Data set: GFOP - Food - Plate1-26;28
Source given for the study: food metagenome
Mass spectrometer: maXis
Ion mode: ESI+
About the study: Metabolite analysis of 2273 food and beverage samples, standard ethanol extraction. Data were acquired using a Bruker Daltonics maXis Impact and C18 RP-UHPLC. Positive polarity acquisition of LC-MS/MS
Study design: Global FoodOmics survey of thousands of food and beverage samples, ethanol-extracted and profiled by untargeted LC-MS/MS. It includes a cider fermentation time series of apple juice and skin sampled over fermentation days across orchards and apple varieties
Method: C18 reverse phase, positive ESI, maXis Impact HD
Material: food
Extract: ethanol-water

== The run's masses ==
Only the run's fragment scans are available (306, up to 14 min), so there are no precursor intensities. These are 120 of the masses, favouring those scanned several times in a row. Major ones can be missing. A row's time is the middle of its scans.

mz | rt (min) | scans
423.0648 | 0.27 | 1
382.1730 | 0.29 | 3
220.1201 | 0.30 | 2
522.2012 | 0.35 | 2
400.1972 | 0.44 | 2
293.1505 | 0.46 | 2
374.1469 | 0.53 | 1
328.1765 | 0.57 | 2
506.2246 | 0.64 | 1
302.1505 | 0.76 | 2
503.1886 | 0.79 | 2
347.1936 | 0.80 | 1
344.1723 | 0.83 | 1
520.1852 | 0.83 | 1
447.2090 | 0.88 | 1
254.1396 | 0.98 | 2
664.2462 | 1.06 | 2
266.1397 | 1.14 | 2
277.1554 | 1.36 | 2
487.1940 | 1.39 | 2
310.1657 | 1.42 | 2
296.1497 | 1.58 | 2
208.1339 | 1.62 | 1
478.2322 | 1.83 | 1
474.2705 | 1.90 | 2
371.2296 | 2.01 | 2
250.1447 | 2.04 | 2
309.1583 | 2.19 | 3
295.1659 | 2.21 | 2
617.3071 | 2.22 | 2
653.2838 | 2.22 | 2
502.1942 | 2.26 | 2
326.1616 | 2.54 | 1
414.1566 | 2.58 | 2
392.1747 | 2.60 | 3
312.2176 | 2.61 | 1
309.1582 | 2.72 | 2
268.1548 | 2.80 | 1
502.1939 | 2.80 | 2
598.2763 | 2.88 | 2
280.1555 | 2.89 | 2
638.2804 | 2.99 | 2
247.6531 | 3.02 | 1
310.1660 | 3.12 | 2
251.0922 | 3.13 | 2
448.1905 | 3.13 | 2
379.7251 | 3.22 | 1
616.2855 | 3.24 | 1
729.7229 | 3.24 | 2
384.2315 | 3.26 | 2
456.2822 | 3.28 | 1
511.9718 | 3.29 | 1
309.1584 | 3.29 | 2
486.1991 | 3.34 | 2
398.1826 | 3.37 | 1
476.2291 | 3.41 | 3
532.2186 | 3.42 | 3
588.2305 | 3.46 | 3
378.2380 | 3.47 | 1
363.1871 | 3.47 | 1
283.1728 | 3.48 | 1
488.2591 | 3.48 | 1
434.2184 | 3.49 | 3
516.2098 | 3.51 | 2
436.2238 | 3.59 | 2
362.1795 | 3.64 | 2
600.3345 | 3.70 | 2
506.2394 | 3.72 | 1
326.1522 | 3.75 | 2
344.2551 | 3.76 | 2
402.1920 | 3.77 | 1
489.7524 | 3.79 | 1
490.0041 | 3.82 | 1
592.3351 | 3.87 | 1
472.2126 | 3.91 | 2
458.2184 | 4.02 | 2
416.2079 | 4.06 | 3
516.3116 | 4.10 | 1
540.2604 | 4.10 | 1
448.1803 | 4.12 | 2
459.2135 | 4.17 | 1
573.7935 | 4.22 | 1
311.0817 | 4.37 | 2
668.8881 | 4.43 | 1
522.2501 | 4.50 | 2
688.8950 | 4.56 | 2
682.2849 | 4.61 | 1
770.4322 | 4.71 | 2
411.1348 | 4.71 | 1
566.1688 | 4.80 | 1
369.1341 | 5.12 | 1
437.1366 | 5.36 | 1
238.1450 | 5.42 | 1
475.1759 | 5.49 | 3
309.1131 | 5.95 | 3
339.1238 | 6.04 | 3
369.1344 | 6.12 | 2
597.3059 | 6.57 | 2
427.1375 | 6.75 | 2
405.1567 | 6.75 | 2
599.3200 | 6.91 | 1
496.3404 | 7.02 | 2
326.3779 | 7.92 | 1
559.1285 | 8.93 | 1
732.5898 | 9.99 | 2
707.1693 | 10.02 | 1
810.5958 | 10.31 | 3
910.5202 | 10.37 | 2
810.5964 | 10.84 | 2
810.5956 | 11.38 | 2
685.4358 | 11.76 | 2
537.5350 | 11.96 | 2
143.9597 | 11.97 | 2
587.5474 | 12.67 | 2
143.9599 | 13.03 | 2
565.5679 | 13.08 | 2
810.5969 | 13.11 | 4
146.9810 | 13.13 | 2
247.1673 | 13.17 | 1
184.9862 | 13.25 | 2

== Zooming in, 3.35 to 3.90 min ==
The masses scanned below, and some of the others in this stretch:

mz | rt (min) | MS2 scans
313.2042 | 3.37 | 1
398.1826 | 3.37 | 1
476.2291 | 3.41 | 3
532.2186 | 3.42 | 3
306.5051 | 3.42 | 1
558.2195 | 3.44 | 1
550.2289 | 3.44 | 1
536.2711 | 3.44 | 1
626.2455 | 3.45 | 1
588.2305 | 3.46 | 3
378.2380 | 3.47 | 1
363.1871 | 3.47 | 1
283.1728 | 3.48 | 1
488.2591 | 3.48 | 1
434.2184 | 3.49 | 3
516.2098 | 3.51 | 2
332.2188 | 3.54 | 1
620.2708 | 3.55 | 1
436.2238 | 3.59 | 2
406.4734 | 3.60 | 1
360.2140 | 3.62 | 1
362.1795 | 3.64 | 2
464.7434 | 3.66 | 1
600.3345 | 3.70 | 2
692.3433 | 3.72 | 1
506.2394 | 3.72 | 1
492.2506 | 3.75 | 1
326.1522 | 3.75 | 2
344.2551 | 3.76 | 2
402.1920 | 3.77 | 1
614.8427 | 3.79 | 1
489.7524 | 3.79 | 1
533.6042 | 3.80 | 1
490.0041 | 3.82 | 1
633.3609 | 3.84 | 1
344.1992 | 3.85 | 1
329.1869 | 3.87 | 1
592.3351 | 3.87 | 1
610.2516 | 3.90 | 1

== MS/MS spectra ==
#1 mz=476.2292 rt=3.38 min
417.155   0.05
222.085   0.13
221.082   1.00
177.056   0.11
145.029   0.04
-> Tentative composition C25H34NO8+. Estimated probability 0.62.
Annotated peaks: 417.155 C22H25O8+ (loss of C3H9N); 221.082 C12H13O4+; 177.056 C10H9O3+

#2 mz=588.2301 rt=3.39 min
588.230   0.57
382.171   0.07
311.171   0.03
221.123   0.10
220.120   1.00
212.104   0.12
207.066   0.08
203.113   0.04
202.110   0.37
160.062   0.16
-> C26H38NO14+; most likely C26H37NO14 as [M+H]+. No structure assigned. This scan alone may not settle the call. Estimated probability 0.88.
Annotated peaks: 588.230 C26H38NO14+ precursor; 220.120 C9H18NO5+; 207.066 C11H11O4+; 202.110 C9H16NO4+; 160.062 C6H10NO4+

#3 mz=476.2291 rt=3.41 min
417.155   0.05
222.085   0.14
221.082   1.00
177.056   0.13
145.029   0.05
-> Tentative composition C25H34NO8+. Estimated probability 0.62.
Annotated peaks: 417.155 C22H25O8+ (loss of C3H9N); 221.082 C12H13O4+; 177.056 C10H9O3+; 145.029 C9H5O2+

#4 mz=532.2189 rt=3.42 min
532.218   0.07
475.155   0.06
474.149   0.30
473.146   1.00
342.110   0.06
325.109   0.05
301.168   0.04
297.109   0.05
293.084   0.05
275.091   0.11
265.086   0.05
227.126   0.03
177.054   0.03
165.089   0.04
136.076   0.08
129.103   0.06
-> Precursor loses C3H9N to 473.146. By mass alone: 129.103 C6H13N2O+. No confident formula. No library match.

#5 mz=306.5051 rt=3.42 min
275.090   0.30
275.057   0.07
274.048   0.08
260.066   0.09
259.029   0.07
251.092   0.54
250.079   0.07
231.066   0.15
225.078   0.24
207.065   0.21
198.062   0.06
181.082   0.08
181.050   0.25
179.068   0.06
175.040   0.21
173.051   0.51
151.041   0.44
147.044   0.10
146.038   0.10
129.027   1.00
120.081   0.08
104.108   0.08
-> By mass alone: 104.108 C5H14NO+. No confident formula. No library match.

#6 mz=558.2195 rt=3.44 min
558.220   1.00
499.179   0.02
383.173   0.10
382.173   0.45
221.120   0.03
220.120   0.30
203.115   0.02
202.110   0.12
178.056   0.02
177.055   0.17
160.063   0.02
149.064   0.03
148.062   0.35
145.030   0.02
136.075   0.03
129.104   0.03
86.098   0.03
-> Tentative composition C25H36NO13+. This scan alone may not settle the call. Estimated probability 0.79.
Annotated peaks: 558.220 C25H36NO13+ precursor; 382.173 C15H28NO10+ (loss of C10H8O3); 220.120 C9H18NO5+; 177.055 C10H9O3+

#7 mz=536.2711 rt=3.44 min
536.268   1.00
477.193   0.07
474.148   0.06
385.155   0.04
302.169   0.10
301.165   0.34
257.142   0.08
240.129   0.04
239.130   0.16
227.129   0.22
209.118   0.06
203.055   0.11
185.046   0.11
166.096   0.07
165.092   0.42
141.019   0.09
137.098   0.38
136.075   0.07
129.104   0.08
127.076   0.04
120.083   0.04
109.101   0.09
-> By mass alone: 129.104 C6H13N2O+, 109.101 C8H13+. No confident formula. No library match.

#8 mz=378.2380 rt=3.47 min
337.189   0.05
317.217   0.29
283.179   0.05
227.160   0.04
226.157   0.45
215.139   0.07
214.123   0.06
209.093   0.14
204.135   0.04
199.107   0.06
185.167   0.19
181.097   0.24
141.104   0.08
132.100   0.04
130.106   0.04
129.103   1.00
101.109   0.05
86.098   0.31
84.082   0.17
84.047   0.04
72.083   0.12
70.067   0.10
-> By mass alone: 141.104 C7H13N2O+, 84.082 C5H10N+. Commonly read as 84.082 (lysine or pipecolate immonium), though other structures fit. No confident formula. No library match.

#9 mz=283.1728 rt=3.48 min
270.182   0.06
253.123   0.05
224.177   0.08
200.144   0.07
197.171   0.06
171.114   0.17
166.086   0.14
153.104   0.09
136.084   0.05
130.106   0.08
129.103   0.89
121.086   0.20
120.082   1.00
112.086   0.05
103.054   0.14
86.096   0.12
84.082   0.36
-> By mass alone: 86.096 C5H12N+. No confident formula. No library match.

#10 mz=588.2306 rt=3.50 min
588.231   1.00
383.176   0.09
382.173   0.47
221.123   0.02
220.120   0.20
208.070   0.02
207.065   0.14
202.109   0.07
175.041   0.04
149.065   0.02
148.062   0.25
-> Tentative composition C27H34N5O10+. Estimated probability 0.54.
Annotated peaks: 588.231 C27H34N5O10+ precursor; 207.065 C11H11O4+
Ranked candidates for C27H33N5O10 [M+H]+: COc1cc(C=CC(=O)OCC2OC(OCC(C)=CCNc3ncnc4nc[nH]c34)C(O)C(O)C2O)cc(OC)c1O (in silico), p=0.10; other, p=0.90

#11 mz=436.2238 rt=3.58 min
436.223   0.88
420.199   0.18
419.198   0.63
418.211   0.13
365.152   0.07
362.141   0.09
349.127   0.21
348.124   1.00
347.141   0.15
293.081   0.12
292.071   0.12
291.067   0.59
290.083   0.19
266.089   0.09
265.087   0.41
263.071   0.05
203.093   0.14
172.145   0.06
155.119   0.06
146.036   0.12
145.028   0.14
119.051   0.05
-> C25H30N3O4+; most likely C25H29N3O4 as [M+H]+. No structure assigned. Estimated probability 0.98.
Annotated peaks: 436.223 C25H30N3O4+ precursor; 419.198 C25H27N2O4+ (loss of NH3); 365.152 C21H21N2O4+ (loss of C4H9N); 362.141 C22H20NO4+ (loss of C3H10N2); 348.124 C21H18NO4+ (loss of C4H12N2); 347.141 C21H19N2O3+ (loss of C4H11NO); 293.081 C16H11N3O3+•; 291.067 C18H11O4+ (loss of C7H19N3); 290.083 C18H12NO3+ (loss of C7H18N2O); 265.087 C17H13O3+ (loss of C8H17N3O); 263.071 C17H11O3+ (loss of C8H19N3O); 172.145 C8H18N3O+; 155.119 C8H15N2O+; 146.036 C7H4N3O+
Ranked candidates for C25H29N3O4 [M+H]+: Cadabicine, O=C1C=Cc2ccc(O)c(c2)Oc2ccc(cc2)C=CC(=O)NCCCNCCCCN1, p=0.28; O=C1C=Cc2ccc(cc2)Oc2cc(ccc2O)C=CC(=O)NCCCNCCCCN1 (in silico), p=0.08; other, p=0.64

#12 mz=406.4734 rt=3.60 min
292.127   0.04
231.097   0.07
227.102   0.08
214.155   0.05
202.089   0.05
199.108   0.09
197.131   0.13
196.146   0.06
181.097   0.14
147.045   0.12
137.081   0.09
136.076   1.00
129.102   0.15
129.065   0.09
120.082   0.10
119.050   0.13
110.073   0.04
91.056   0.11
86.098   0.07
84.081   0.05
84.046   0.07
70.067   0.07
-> By mass alone: 120.082 C8H10N+, 86.098 C5H12N+, 84.081 C5H10N+. No confident formula. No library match.

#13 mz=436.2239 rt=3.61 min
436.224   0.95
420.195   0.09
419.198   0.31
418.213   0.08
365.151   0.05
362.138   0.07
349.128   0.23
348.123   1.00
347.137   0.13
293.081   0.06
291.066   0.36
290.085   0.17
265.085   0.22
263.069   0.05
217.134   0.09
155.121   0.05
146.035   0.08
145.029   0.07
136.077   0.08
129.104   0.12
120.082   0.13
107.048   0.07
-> C25H30N3O4+; most likely C25H29N3O4 as [M+H]+. No structure assigned. Estimated probability 0.96.
Annotated peaks: 436.224 C25H30N3O4+ precursor; 420.195 C24H26N3O4+ (loss of CH4); 419.198 C25H27N2O4+ (loss of NH3); 418.213 C25H28N3O3+ (loss of H2O); 365.151 C21H21N2O4+ (loss of C4H9N); 348.123 C21H18NO4+ (loss of C4H12N2); 290.085 C18H12NO3+ (loss of C7H18N2O); 265.085 C15H11N3O2+•; 217.134 C13H17N2O+; 145.029 C9H5O2+; 136.077 C8H10NO+; 129.104 C6H13N2O+; 120.082 C8H10N+
Ranked candidates for C25H29N3O4 [M+H]+: Cadabicine, O=C1C=Cc2ccc(O)c(c2)Oc2ccc(cc2)C=CC(=O)NCCCNCCCCN1, p=0.28; O=C1C=Cc2ccc(cc2)Oc2cc(ccc2O)C=CC(=O)NCCCNCCCCN1 (in silico), p=0.08; other, p=0.64

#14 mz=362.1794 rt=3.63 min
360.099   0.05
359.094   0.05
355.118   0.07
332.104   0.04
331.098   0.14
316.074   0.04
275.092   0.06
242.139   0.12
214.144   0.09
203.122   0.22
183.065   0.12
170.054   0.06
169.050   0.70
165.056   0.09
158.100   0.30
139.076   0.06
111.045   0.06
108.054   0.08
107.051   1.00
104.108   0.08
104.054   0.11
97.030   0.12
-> By mass alone: 107.051 C7H7O+, 104.108 C5H14NO+. No confident formula. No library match.

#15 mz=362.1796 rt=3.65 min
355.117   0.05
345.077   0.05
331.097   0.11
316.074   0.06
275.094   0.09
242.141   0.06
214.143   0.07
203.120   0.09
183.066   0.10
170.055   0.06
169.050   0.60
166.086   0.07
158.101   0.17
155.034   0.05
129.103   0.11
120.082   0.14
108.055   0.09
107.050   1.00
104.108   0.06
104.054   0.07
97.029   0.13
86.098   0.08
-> By mass alone: 120.082 C8H10N+, 107.050 C7H7O+, 104.108 C5H14NO+, 97.029 C5H5O2+, 86.098 C5H12N+. No confident formula. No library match.

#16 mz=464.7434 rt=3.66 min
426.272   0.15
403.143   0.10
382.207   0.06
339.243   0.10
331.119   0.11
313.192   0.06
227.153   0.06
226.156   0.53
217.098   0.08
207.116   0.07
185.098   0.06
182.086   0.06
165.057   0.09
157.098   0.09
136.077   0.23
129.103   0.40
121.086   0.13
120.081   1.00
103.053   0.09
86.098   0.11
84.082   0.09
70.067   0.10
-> By mass alone: 136.077 C8H10NO+, 129.103 C6H13N2O+, 120.081 C8H10N+, 86.098 C5H12N+. Commonly read as 136.077 (tyrosine immonium), 120.081 (phenylalanine immonium), though other structures fit. No confident formula. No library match.

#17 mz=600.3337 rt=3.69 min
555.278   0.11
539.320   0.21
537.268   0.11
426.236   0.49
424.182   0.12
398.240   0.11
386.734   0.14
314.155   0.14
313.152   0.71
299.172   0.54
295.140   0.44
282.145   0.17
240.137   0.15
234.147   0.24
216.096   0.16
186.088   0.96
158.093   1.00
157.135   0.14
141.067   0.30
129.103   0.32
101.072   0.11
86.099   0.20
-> Precursor loses C2H7N to 555.278. By mass alone: 129.103 C6H13N2O+, 101.072 C4H9N2O+. No confident formula. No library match.

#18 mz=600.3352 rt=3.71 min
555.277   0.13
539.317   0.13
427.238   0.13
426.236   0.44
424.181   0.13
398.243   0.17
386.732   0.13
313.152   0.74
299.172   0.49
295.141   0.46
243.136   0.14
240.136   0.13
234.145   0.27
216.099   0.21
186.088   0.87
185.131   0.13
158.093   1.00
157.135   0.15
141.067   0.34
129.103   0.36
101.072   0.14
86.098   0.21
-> Precursor loses C2H7N to 555.277. By mass alone: 158.093 C6H12N3O2+, 157.135 C8H17N2O+, 129.103 C6H13N2O+, 101.072 C4H9N2O+. No confident formula. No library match.

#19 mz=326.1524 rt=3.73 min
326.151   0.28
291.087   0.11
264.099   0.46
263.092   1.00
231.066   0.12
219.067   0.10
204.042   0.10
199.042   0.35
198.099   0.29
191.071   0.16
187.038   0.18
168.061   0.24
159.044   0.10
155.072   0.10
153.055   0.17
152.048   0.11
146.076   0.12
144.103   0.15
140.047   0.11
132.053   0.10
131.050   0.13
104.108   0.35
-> By mass alone: 155.072 C8H11O3+, 104.108 C5H14NO+. Commonly read as 104.108 (choline), though other structures fit. No confident formula. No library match.

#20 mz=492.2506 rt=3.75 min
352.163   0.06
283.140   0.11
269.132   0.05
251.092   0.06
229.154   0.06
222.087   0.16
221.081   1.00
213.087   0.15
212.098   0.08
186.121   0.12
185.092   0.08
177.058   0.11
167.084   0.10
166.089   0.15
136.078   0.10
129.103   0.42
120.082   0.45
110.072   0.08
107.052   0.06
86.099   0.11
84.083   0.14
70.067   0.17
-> Tentative composition C28H34N3O5+. Estimated probability 0.53.
Annotated peaks: 251.092 C13H15O5+; 221.081 C12H13O4+; 213.087 C9H13N2O4+; 177.058 C13H7N+•; 129.103 C6H13N2O+; 120.082 C8H10N+; 110.072 C5H8N3+

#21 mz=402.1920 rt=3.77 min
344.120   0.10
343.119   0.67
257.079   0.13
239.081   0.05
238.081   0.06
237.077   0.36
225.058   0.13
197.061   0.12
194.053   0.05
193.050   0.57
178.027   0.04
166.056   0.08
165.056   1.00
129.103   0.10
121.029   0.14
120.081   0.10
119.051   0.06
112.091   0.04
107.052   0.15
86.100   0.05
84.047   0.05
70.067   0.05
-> Tentative composition C22H28NO6+. Estimated probability 0.82.
Annotated peaks: 343.119 C19H19O6+ (loss of C3H9N); 237.077 C12H13O5+ (loss of C10H15NO); 197.061 C13H9O2+; 193.050 C10H9O4+; 165.056 C9H9O3+; 121.029 C7H5O2+; 120.081 C8H10N+; 119.051 C8H7O+

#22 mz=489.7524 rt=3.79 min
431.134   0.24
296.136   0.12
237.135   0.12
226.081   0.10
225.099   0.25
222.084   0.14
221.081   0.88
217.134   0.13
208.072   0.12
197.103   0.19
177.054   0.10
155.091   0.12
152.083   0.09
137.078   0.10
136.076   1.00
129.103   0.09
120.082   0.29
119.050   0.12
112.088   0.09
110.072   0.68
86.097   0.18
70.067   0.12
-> By mass alone: 120.082 C8H10N+, 86.097 C5H12N+, 70.067 C4H8N+. Commonly read as 120.082 (phenylalanine immonium), 86.097 (leucine or isoleucine immonium), though other structures fit. No confident formula. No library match.

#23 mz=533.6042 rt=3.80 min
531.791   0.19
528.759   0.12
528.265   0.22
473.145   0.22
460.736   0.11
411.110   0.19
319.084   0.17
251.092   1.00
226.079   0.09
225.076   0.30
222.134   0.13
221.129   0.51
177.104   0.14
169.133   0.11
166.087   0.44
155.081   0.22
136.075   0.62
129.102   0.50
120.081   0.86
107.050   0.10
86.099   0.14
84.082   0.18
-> By mass alone: 120.081 C8H10N+, 84.082 C5H10N+. Commonly read as 120.081 (phenylalanine immonium), 84.082 (lysine or pipecolate immonium), though other structures fit. No confident formula. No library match.

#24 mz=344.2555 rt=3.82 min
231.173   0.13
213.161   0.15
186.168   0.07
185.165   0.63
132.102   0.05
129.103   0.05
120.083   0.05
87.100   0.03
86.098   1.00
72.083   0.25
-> The ion is C17H34N3O4+. Some main peaks are unassigned, so the spectrum may be mixed.

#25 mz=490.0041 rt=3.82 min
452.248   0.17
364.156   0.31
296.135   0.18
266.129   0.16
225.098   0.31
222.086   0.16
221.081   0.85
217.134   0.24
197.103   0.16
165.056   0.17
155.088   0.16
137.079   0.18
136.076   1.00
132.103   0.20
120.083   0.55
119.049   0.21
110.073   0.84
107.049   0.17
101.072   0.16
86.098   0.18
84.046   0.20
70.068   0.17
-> By mass alone: 132.103 C6H14NO2+, 101.072 C4H9N2O+, 84.046 C4H6NO+. Commonly read as 84.046 (glutamate or glutamine fragment), though other structures fit. No confident formula. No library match.

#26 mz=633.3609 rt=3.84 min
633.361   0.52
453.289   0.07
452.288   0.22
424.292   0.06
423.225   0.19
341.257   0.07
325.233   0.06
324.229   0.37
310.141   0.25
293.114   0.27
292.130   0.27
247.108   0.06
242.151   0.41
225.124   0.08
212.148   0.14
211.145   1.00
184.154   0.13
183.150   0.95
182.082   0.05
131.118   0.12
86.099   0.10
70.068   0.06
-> C31H49N6O8+; most likely C31H48N6O8 as [M+H]+. No structure assigned. Estimated probability 0.95. Class: Polypeptides.
Annotated peaks: 633.361 C31H49N6O8+ precursor; 452.288 C22H38N5O5+ (loss of C9H11NO3); 423.225 C20H31N4O6+; 341.257 C17H33N4O3+; 310.141 C14H20N3O5+; 292.130 C14H18N3O4+; 242.151 C11H20N3O3+; 225.124 C11H17N2O3+; 211.145 C11H19N2O2+; 183.150 C10H19N2O+; 182.082 C9H12NO3+; 131.118 C6H15N2O+

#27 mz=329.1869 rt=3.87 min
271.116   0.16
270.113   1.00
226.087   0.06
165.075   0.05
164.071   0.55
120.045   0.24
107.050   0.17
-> C19H25N2O3+; most likely C19H25N2O3 as [M]+. No structure assigned. Estimated probability 0.87. Class: Benzene and substituted derivatives.
Annotated peaks: 270.113 C16H16NO3+ (loss of C3H9N); 226.087 C14H12NO2+ (loss of C5H13NO); 164.071 C9H10NO2+ (loss of C10H15NO); 120.045 C7H6NO+; 107.050 C7H7O+
Ranked candidates for C19H25N2O3 [M]+: C[N+](C)(C)CCOC(=O)c1ccc(NCc2ccccc2O)cc1 (in silico), p=0.21; other, p=0.79

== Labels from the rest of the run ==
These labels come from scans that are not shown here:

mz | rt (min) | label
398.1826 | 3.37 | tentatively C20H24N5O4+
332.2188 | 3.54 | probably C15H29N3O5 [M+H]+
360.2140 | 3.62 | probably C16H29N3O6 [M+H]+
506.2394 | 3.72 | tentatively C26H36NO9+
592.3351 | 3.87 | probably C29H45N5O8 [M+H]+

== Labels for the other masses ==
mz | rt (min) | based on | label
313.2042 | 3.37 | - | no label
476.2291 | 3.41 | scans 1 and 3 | tentatively C25H34NO8+
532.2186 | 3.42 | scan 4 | no label
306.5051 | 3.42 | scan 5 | no label
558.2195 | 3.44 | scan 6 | tentatively C25H36NO13+
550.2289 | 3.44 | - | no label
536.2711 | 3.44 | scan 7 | no label
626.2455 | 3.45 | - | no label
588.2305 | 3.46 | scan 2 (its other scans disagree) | probably C26H37NO14 [M+H]+
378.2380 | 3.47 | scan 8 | no label
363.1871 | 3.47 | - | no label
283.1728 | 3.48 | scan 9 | no label
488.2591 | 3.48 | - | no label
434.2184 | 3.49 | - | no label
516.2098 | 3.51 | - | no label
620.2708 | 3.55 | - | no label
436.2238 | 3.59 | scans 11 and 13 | probably C25H29N3O4 [M+H]+
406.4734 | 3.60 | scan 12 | no label
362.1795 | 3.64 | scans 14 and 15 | no label
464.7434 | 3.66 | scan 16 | no label
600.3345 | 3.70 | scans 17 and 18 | no label
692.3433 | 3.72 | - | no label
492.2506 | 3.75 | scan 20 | tentatively C28H34N3O5+
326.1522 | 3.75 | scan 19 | no label
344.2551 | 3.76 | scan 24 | probably C17H34N3O4+ (the spectrum may be mixed)
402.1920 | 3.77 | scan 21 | tentatively C22H28NO6+
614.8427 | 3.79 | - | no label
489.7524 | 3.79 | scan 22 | no label
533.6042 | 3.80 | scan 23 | no label
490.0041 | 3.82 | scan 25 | no label
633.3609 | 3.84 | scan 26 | probably C31H48N6O8 [M+H]+
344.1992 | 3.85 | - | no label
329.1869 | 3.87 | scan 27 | probably C19H25N2O3 [M]+
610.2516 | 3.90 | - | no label